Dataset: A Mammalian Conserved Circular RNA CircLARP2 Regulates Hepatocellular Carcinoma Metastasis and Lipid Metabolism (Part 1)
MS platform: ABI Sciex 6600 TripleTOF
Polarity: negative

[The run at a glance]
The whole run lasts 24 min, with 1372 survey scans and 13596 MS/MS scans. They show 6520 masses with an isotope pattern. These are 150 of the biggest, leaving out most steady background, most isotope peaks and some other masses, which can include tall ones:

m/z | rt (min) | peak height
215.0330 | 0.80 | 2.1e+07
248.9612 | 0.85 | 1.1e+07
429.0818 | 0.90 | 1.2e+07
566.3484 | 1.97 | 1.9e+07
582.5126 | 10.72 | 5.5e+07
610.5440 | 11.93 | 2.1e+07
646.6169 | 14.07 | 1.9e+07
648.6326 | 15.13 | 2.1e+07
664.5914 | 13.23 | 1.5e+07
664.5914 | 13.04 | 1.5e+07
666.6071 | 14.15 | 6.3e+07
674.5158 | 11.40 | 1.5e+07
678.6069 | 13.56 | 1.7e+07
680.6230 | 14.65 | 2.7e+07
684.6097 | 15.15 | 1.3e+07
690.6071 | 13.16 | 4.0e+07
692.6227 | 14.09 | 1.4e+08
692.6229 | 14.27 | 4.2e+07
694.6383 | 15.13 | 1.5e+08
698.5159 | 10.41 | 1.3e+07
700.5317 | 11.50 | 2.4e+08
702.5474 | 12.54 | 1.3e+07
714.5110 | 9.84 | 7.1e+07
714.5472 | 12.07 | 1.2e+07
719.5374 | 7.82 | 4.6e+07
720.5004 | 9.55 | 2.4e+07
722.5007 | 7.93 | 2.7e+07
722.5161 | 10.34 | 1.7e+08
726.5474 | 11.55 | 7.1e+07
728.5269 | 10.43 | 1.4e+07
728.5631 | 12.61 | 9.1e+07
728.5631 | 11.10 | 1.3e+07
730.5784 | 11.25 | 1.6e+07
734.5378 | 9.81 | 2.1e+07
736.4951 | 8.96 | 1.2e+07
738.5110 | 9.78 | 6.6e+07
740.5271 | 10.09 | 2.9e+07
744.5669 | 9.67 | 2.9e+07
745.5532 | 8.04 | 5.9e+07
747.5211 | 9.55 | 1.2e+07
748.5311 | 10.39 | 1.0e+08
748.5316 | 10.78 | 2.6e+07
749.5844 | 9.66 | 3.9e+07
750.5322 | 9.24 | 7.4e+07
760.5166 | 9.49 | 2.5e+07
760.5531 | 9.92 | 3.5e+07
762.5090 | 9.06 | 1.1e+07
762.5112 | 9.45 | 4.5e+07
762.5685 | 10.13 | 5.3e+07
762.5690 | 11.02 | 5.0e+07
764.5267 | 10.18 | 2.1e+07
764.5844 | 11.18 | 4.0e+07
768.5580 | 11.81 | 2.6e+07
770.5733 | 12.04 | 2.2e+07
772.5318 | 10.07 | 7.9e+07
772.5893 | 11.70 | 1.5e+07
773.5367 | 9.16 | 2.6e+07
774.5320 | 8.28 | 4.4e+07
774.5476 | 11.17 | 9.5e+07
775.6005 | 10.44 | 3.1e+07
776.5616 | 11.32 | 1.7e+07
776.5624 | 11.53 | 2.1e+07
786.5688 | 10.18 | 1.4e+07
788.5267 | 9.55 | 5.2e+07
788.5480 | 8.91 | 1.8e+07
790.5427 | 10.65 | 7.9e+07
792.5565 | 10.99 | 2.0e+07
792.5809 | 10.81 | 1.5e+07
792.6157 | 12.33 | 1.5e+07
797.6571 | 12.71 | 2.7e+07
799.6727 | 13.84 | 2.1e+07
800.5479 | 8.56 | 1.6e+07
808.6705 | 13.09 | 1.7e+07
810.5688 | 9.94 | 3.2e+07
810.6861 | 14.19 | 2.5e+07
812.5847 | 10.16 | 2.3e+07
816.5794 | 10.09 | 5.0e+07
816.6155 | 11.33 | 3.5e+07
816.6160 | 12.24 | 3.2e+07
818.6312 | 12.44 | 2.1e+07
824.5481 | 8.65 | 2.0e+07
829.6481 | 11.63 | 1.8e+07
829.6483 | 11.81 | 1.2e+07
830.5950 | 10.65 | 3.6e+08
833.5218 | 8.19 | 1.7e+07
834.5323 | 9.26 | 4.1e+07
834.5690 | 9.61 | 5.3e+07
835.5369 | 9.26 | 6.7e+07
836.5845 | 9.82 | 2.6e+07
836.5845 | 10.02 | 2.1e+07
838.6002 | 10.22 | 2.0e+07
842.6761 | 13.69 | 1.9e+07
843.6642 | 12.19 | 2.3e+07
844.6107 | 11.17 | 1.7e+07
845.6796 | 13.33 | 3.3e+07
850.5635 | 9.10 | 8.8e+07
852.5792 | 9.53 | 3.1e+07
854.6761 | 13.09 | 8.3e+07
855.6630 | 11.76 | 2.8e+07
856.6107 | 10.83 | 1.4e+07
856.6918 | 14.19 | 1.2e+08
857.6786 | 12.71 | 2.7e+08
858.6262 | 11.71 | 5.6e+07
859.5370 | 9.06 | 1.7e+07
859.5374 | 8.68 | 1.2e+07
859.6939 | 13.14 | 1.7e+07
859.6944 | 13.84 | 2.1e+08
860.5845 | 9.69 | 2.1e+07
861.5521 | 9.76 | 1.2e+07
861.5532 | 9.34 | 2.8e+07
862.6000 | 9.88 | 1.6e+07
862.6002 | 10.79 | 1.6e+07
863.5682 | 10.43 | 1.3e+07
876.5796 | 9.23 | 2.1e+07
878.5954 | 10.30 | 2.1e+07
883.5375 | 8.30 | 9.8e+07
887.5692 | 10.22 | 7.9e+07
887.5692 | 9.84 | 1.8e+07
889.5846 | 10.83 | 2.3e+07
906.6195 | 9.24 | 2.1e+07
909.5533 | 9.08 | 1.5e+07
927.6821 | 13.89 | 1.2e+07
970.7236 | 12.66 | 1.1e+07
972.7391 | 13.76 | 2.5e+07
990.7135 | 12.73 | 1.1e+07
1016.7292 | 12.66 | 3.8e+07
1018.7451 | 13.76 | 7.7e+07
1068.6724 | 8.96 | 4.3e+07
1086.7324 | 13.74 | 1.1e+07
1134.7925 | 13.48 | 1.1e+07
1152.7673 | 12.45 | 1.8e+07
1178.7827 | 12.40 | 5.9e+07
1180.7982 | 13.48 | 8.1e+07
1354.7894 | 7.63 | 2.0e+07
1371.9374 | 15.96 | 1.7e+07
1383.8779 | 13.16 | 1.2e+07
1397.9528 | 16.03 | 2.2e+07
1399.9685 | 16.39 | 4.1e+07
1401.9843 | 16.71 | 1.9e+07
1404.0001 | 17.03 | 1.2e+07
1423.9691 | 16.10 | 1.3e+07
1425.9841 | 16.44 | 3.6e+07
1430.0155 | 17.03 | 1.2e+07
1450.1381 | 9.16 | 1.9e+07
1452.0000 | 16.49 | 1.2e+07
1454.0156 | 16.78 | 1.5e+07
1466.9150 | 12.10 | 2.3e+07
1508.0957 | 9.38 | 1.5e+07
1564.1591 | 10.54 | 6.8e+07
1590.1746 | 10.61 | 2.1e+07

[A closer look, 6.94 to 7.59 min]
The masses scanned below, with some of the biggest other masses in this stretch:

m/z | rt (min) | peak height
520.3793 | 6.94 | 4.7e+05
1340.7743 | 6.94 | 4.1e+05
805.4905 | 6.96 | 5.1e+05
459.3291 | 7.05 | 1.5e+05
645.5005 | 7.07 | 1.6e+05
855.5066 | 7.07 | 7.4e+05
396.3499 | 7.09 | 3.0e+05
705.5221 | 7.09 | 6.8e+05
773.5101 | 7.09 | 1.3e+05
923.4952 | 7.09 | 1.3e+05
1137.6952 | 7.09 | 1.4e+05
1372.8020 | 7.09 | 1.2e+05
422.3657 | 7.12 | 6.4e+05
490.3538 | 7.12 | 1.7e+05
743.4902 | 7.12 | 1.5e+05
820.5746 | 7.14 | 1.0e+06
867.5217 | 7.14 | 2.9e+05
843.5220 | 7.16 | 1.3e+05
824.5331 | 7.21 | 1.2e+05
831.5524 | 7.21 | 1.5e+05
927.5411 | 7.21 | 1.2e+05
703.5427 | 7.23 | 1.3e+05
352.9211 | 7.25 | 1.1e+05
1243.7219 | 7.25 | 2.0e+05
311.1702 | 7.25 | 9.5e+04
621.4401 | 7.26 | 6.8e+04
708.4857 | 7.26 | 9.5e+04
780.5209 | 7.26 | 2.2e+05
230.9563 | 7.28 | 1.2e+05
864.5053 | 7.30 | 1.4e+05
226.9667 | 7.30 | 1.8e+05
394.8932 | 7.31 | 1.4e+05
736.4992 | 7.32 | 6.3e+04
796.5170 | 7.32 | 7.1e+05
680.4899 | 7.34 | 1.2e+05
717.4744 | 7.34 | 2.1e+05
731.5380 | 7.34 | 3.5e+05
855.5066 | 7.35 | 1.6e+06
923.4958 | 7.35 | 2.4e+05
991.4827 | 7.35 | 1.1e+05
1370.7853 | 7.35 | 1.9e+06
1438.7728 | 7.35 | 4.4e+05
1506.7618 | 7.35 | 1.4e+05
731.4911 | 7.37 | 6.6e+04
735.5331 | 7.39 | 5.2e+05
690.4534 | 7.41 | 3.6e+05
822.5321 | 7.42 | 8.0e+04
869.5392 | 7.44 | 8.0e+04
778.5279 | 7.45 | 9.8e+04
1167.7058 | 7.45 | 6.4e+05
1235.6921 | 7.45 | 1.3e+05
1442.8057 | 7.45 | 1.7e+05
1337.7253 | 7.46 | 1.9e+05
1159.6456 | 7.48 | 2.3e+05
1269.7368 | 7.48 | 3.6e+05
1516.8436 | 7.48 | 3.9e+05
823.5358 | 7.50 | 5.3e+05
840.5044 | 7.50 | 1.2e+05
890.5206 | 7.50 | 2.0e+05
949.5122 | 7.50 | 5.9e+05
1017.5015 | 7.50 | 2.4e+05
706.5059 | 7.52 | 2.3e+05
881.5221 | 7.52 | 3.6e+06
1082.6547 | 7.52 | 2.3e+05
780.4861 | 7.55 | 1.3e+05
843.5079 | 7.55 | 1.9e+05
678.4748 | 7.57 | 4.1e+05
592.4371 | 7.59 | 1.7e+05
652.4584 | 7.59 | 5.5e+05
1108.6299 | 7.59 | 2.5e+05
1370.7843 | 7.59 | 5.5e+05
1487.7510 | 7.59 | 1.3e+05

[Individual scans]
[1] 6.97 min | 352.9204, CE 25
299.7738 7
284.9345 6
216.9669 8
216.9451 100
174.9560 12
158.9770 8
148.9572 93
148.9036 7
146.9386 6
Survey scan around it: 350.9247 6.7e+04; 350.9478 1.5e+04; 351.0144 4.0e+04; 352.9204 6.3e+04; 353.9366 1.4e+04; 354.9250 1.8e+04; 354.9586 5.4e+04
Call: Reads as inorganic or metal-containing ion. Confidence 0.80.

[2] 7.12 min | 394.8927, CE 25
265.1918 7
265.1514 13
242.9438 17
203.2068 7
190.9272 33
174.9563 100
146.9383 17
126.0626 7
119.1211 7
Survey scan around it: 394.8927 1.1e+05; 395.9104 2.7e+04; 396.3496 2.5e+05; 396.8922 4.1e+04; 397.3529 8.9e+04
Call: Reads as inorganic or metal-containing ion. Confidence 0.80.

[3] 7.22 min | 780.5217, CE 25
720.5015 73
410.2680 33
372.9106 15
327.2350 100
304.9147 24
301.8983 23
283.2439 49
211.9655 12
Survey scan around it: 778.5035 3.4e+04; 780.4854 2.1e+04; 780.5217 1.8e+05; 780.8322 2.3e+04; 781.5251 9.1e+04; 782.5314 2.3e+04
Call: Likely the lipid PC O-34:6 (C42H74NO7P, [M+HCOO]-). Confidence 0.78.
Fragment ions: 720.5015 = C41H71NO7P- loss of C2H4O2; 410.2680 = C19H41NO6P-; 283.2439 = C21H31-

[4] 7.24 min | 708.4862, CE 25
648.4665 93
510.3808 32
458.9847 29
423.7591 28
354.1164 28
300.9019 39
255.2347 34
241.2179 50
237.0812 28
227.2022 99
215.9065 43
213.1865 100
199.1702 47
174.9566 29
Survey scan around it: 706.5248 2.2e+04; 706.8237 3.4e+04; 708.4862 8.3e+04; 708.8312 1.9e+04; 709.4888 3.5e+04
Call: PC 27:0, C35H70NO8P, [M+HCOO]-; phosphatidylcholine by its class-specific fragments.
Fragment ions: 510.3808 = C29H52NO6-; 255.2347 = C16H31O2-; 241.2179 = C15H29O2-; 237.0812 = C15H11NO2-•; 227.2022 = C14H27O2-; 213.1865 = C13H25O2-; 199.1702 = C12H23O2-

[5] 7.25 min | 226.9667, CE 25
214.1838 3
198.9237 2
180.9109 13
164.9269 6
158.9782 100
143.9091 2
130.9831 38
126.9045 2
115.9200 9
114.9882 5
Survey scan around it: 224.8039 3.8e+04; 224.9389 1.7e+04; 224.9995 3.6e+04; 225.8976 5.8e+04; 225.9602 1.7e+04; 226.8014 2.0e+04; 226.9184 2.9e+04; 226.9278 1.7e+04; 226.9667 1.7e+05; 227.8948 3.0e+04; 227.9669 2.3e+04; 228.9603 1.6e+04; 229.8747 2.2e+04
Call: Reads as inorganic or metal-containing ion. Confidence 0.80.

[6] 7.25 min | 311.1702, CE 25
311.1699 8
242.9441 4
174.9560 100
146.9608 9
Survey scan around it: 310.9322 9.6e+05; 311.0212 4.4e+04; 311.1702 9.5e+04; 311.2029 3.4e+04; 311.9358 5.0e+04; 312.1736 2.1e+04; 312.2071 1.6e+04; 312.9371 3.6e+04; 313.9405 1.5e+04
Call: Best ion formula, uncertain: C17H27O3S-. This spectrum alone may not be enough to confirm it. Much of the strong signal is not assigned to this ion. The spectrum may be mixed.

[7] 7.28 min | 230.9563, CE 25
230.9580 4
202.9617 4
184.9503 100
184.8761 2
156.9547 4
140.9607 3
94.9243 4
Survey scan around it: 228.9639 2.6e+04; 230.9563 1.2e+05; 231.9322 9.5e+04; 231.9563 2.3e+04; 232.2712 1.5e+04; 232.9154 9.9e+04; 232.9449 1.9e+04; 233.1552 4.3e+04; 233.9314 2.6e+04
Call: Reads as inorganic or metal-containing ion. Confidence 0.80.

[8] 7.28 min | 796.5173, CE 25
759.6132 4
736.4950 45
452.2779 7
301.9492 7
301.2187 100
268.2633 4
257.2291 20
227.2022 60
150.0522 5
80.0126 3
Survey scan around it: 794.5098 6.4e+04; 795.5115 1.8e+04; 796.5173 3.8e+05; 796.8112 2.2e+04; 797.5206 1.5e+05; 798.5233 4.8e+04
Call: PC 14:0_20:5, C42H74NO8P, [M+HCOO]-; phosphatidylcholine by its class-specific fragments.
Fragment ions: 736.4950 = C41H71NO8P- loss of C2H4O2; 301.2187 = C20H29O2-; 257.2291 = C19H29-; 227.2022 = C14H27O2-

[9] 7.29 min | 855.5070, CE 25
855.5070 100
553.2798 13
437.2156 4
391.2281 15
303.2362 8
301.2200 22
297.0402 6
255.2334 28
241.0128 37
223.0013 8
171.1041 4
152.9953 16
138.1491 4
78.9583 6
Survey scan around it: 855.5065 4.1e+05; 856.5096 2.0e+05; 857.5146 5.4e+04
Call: Level 3: PI 16:0_20:5 | C45H77O13P | [M-H]-.
Fragment ions: 855.5070 = precursor; 553.2798 = C25H46O11P-; 391.2281 = C26H31O3-; 255.2334 = C16H31O2-; 241.0128 = C6H10O8P-; 223.0013 = C6H8O7P-; 171.1041 = C9H15O3-

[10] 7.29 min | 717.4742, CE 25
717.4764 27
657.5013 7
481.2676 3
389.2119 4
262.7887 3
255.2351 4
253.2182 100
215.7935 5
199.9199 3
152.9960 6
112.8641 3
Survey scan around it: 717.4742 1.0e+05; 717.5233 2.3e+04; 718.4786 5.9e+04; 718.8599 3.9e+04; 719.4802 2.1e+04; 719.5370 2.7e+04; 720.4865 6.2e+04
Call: phosphatidylglycerol (or its isomer BMP); PG 16:1_16:1; C38H71O10P; [M-H]-.
Fragment ions: 717.4764 = precursor; 389.2119 = C19H34O6P-; 253.2182 = C16H29O2-; 152.9960 = C3H6O5P-

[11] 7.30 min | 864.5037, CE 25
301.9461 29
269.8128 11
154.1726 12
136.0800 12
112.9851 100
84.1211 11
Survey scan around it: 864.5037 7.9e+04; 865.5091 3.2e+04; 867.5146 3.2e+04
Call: Elutes with scan 8, and together they fit one molecule, C42H74NO8P, as [M+HCOO]- there and [M+HCOO+HCOONa]- here. So this ion is probably C44H76NNaO12P-.
Fragment ions: 301.9461 = C7H4NaO10P-•; 112.9851 = C2H2NaO4-

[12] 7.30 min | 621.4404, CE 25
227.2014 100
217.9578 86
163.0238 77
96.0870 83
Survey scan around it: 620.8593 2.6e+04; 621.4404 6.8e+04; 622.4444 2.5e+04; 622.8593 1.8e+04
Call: Best ion formula, uncertain: C36H61O8-.

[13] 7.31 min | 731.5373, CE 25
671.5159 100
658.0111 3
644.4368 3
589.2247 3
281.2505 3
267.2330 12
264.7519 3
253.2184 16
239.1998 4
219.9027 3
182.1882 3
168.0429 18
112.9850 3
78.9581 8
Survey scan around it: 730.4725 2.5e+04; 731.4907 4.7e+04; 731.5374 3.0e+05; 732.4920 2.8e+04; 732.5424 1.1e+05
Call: sphingomyelin; SM 33:2;O2; C38H75N2O6P; [M+HCOO]-.
Fragment ions: 671.5159 = C37H72N2O6P- loss of C2H4O2; 267.2330 = C17H31O2-; 253.2184 = C16H29O2-; 168.0429 = C4H11NO4P-

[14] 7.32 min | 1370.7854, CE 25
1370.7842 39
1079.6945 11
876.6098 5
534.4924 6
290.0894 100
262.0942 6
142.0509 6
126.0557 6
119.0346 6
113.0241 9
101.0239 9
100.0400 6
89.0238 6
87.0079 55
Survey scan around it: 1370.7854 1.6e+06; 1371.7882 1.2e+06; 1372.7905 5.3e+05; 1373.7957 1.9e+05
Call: Best ion formula, uncertain: C65H116N3O27-. Confidence 0.66.
Chance of each structure for C65H117N3O27 [M-H]-: GM2 t18:0/16:1, CCCCCCC=CCCCCCCCC(=O)NC(COC1OC(CO)C(OC2OC(CO)C(OC3OC(CO)C(O)C(O)C3NC(C)=O)C(OC3(C(=O)O)CC(O)C(NC(C)=O)C(C(O)C(O)CO)O3)C2O)C(O)C1O)C(O)C(O)CCCCCCCCCCCCCC (0.29); other (0.71)
Fragment ions: 1370.7842 = precursor; 1079.6945 = C59H99O17-; 876.6098 = C46H86NO14-; 290.0894 = C11H16NO8-; 262.0942 = C10H16NO7-; 142.0509 = C6H8NO3-; 126.0557 = C6H8NO2-; 119.0346 = C4H7O4-; 113.0241 = C5H5O3-; 101.0239 = C4H5O3-; 100.0400 = C4H6NO2-; 89.0238 = C3H5O3-

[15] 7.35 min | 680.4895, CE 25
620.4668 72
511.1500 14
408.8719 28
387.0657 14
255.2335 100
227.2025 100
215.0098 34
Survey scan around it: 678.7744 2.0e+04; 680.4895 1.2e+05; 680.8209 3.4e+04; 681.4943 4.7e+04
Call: Tentatively the lipid PC O-26:0 (C34H70NO7P, [M+HCOO]-). Confidence 0.56.
Fragment ions: 620.4668 = C33H67NO7P- loss of C2H4O2; 255.2335 = C16H31O2-; 227.2025 = C14H27O2-

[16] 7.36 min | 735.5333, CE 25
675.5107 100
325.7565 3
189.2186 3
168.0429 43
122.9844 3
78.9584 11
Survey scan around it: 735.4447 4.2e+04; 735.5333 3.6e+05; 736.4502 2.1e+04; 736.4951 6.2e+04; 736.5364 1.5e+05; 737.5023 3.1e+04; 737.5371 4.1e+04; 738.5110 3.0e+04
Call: Likely formula C37H75N2O7P ([M+HCOO]-, ion C38H76N2O9P-). Confidence 0.72.
Fragment ions: 675.5107 = C36H72N2O7P- loss of C2H4O2; 168.0429 = C4H11NO4P-; 78.9584 = O3P-

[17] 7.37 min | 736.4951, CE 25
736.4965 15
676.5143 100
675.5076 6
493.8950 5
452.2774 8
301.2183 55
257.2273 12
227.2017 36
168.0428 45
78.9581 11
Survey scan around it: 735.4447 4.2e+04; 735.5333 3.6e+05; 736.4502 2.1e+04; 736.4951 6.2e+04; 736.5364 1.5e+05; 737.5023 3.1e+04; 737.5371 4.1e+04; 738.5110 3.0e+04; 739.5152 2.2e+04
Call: The ion is C41H71NO8P-. Confidence 0.99. The spectrum may be mixed.
Fragment ions: 736.4965 = precursor; 301.2183 = C20H29O2-; 227.2017 = C14H27O2-; 168.0428 = C4H11NO4P-

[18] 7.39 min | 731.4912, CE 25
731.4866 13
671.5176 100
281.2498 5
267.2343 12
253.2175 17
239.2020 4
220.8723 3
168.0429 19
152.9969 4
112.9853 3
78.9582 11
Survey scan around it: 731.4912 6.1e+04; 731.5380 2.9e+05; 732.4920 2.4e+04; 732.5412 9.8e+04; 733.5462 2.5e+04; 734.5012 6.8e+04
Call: Best ion formula, uncertain: C39H72O10P-. Much of the strong signal is not assigned to this ion. The spectrum may be mixed.

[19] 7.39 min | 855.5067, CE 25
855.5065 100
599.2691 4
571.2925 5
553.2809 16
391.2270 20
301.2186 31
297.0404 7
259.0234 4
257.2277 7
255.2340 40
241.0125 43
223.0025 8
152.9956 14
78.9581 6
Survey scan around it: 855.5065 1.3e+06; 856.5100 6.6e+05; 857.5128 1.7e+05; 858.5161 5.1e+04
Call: Fragments are those of a phosphatidylinositol. Mass fits PI 16:0_20:5, C45H77O13P, as [M-H]-.
Fragment ions: 855.5065 = precursor; 571.2925 = C25H48O12P-; 553.2809 = C25H46O11P-; 391.2270 = C19H36O6P-; 301.2186 = C20H29O2-; 259.0234 = C6H12O9P-; 257.2277 = C19H29-; 255.2340 = C16H31O2-; 241.0125 = C6H10O8P-; 223.0025 = C6H8O7P-; 152.9956 = C3H6O5P-

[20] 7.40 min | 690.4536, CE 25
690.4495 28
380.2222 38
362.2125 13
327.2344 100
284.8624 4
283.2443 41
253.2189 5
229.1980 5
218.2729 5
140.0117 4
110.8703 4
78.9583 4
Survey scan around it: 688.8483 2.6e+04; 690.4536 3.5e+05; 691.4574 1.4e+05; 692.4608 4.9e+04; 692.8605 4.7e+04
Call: Tentatively the lipid PE O-34:7 (C39H66NO7P, [M-H]-). Confidence 0.60.
Fragment ions: 690.4495 = precursor; 380.2222 = C17H35NO6P-; 327.2344 = C22H31O2-; 283.2443 = C21H31-; 253.2189 = C16H29O2-; 140.0117 = C2H7NO4P-

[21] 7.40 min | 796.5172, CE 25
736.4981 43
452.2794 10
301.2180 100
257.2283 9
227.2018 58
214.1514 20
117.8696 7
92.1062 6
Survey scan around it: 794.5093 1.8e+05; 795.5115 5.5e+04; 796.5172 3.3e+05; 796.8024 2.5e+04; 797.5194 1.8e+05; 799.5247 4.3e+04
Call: Level 3: PC 14:0_20:5 | C42H74NO8P | [M+HCOO]-.
Fragment ions: 452.2794 = C21H43NO7P-; 301.2180 = C20H29O2-; 257.2283 = C19H29-; 227.2018 = C14H27O2-

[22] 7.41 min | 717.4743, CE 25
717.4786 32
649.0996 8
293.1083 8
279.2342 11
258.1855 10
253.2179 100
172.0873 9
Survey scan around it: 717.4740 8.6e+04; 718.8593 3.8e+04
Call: Best ion formula, uncertain: C38H70O10P-.
Fragment ions: 717.4786 = precursor; 279.2342 = C18H31O2-; 253.2179 = C16H29O2-

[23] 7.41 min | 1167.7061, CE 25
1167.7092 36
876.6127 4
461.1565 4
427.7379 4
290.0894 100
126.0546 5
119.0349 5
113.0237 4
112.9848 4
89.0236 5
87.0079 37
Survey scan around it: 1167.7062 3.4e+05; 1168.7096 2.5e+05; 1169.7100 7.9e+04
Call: Best ion formula, uncertain: C57H103N2O22-. Confidence 0.70.
Fragment ions: 1167.7092 = precursor; 290.0894 = C11H16NO8-; 119.0349 = C4H7O4-

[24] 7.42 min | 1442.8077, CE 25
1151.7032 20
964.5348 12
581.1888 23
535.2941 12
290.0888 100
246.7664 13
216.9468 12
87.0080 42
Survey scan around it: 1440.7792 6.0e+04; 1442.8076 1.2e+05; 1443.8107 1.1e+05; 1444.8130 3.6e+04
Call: [M-H]- of C68H121N3O29; a weak lead is GD3 d20:1/14:0, CCCCCCCCCCCCCCCC=CC(O)C(COC1OC(CO)C(OC2OC(CO)C(O)C(OC3(C(=O)O)CC(O)C(NC(C)=O)C(C(O)C(CO)OC4(C(=O)O)CC(O)C(NC(C)=O)C(C(O)C(O)CO)O4)O3)C2O)C(O)C1O)NC(=O)CCCCCCCCCCCCC or something close to it. Confidence 0.52.
Fragment ions: 1151.7032 = C61H101NO19-•; 290.0888 = C11H16NO8-

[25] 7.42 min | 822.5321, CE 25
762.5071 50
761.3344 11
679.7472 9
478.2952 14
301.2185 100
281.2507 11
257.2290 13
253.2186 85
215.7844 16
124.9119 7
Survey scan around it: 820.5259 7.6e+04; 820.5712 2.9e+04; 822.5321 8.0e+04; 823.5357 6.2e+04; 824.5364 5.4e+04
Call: The fragments point to phosphatidylcholine: PC 16:1_20:5, C44H76NO8P, [M+HCOO]-.
Fragment ions: 478.2952 = C23H45NO7P-; 301.2185 = C20H29O2-; 257.2290 = C19H29-; 253.2186 = C16H29O2-

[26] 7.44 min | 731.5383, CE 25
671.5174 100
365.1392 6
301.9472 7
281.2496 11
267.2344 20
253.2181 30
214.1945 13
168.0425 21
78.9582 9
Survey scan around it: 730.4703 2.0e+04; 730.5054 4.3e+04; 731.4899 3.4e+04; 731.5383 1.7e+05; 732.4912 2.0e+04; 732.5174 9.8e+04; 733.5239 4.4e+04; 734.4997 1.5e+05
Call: Fragments are those of a sphingomyelin. Mass fits SM 33:2;O2, C38H75N2O6P, as [M+HCOO]-. Sum composition; the individual chains are not resolved.
Fragment ions: 671.5174 = C37H72N2O6P- loss of C2H4O2; 365.1392 = C15H26O8P-; 281.2496 = C18H33O2-; 267.2344 = C17H31O2-; 253.2181 = C16H29O2-; 168.0425 = C8H8O4-•

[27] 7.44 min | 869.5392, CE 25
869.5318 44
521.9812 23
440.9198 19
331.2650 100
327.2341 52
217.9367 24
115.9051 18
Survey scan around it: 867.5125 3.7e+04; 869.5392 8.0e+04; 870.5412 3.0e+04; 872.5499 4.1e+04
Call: The ion is C50H78O10P-. A better scan would help confirm this. Confidence 0.93.
Fragment ions: 869.5318 = precursor; 331.2650 = C22H35O2-; 327.2341 = C22H31O2-

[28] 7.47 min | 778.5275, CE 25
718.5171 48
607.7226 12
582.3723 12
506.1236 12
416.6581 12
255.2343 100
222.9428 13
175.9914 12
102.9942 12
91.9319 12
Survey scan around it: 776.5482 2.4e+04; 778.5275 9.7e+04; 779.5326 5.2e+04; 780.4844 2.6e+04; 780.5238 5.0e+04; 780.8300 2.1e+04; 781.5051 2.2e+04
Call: Best ion formula, uncertain: C40H77NO11P-. A better scan would help confirm this. Confidence 0.80.
Fragment ions: 255.2343 = C16H31O2-

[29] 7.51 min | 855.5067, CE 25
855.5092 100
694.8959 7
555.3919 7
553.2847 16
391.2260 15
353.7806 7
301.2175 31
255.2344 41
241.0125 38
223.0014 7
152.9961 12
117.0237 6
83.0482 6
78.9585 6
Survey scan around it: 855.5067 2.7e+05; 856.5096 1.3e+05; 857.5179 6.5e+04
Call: Lipid: PI 16:0_20:5 (C45H77O13P, [M-H]-).
Fragment ions: 855.5092 = precursor; 555.3919 = C31H55O8-; 391.2260 = C19H36O6P-; 301.2175 = C20H29O2-; 255.2344 = C16H31O2-; 241.0125 = C6H10O8P-; 223.0014 = C6H8O7P-; 152.9961 = C3H6O5P-; 78.9585 = O3P-

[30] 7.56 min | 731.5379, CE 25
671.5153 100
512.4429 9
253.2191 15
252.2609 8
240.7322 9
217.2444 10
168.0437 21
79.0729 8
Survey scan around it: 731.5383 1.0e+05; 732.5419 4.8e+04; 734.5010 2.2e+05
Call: Fragments are those of a sphingomyelin. Mass fits SM 33:2;O2, C38H75N2O6P, as [M+HCOO]-.
Fragment ions: 671.5153 = C37H72N2O6P- loss of C2H4O2; 253.2191 = C16H29O2-; 168.0437 = C4H11NO4P-

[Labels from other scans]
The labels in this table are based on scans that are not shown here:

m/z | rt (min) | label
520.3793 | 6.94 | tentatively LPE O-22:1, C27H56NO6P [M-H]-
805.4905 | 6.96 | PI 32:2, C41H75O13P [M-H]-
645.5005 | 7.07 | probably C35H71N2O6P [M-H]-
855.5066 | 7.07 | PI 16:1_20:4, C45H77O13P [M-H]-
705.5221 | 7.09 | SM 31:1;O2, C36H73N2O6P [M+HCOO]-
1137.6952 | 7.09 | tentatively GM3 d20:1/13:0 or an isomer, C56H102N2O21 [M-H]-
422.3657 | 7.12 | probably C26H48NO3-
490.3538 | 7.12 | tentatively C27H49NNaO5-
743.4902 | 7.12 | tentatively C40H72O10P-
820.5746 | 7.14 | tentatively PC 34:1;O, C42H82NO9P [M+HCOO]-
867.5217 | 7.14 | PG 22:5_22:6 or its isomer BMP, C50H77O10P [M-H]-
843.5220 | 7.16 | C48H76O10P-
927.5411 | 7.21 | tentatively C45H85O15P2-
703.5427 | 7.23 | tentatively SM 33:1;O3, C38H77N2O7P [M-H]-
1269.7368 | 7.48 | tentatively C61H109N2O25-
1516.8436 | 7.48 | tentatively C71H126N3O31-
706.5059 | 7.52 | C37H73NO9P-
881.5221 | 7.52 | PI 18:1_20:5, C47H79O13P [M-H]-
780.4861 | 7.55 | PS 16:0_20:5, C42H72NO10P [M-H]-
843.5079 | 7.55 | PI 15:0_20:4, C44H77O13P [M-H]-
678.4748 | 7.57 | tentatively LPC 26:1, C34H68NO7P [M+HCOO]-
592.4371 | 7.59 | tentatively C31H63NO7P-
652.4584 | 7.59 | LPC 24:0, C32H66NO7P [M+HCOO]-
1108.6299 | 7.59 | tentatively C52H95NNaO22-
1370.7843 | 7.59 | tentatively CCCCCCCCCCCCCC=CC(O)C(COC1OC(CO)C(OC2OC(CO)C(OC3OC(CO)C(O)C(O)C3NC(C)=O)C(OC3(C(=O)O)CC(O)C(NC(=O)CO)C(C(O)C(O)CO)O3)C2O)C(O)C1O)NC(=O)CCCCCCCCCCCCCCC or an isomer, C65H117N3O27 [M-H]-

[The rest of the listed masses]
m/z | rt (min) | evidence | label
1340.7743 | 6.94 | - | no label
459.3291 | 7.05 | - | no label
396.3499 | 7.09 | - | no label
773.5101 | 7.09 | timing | probably [M+HCOO+HCOONa]- of the molecule that gives 705.5221 (SM 31:1;O2)
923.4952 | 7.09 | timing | probably [M-H+HCOONa]- of the molecule that gives 855.5066 (PI 16:1_20:4)
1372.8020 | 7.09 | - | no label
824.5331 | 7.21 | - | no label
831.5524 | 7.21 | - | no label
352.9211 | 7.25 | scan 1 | probably an inorganic or metal-containing ion
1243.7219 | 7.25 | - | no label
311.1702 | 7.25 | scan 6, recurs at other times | tentatively C17H27O3S- (the spectrum may be mixed) (perhaps background, or a peak's tail)
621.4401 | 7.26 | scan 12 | tentatively C36H61O8-
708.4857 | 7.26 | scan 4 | PC 27:0, C35H70NO8P [M+HCOO]-
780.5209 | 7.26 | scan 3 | likely PC O-34:6, C42H74NO7P [M+HCOO]-
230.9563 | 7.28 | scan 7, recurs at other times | probably an inorganic or metal-containing ion (perhaps background, or a peak's tail)
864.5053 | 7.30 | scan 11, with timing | probably [M+HCOO+HCOONa]- of the molecule that gives 796.5170 (PC 14:0_20:5)
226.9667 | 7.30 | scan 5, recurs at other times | probably an inorganic or metal-containing ion (perhaps background, or a peak's tail)
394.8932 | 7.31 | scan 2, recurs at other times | probably an inorganic or metal-containing ion (perhaps background, or a peak's tail)
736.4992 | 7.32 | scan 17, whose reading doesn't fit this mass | no label
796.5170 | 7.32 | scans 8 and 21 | PC 14:0_20:5, C42H74NO8P [M+HCOO]-
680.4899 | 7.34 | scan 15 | tentatively PC O-26:0, C34H70NO7P [M+HCOO]-
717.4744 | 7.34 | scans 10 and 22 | PG 16:1_16:1 or its isomer BMP, C38H71O10P [M-H]-
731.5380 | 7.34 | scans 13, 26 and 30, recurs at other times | SM 33:2;O2, C38H75N2O6P [M+HCOO]- (perhaps background, or a peak's tail)
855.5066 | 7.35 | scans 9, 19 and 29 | PI 16:0_20:5, C45H77O13P [M-H]-
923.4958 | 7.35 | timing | probably [M-H+HCOONa]- of the molecule that gives 855.5066 (PI 16:0_20:5)
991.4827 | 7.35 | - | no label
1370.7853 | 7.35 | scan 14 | tentatively C65H116N3O27-
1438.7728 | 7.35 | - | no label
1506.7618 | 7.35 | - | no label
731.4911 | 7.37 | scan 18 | tentatively C39H72O10P- (the spectrum may be mixed)
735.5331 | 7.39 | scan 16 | probably C37H75N2O7P [M+HCOO]-
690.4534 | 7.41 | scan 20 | tentatively PE O-34:7, C39H66NO7P [M-H]-
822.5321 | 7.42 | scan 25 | PC 16:1_20:5, C44H76NO8P [M+HCOO]-
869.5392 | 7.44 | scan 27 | probably C50H78O10P-
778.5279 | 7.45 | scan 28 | tentatively C40H77NO11P-
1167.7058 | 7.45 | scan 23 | tentatively C57H103N2O22-
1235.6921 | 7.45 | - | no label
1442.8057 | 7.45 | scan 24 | tentatively GD3 d20:1/14:0 or an isomer, C68H121N3O29 [M-H]-
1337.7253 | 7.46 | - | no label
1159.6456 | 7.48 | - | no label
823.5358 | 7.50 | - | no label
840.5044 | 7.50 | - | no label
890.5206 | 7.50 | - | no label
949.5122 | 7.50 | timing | probably [M-H+HCOONa]- of the molecule that gives 881.5221 (PI 18:1_20:5)
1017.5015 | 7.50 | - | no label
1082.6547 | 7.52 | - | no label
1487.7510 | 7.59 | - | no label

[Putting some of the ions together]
- At 7.07 min, 2 masses probably come from one molecule, PI 16:1_20:4 (C45H77O13P): 855.5066 [M-H]- and 923.4952 [M-H+HCOONa]-.
- At 7.09 min, 2 masses probably come from one molecule, SM 31:1;O2 (C36H73N2O6P): 705.5221 [M+HCOO]- and 773.5101 [M+HCOO+HCOONa]-.
- At 7.32 min, 2 masses probably come from one molecule, PC 14:0_20:5 (C42H74NO8P): 796.5170 [M+HCOO]- and 864.5053 [M+HCOO+HCOONa]-.
- At 7.35 min, 2 masses probably come from one molecule, PI 16:0_20:5 (C45H77O13P): 855.5066 [M-H]- and 923.4958 [M-H+HCOONa]-.
- At 7.52 min, 2 masses probably come from one molecule, PI 18:1_20:5 (C47H79O13P): 881.5221 [M-H]- and 949.5122 [M-H+HCOONa]-.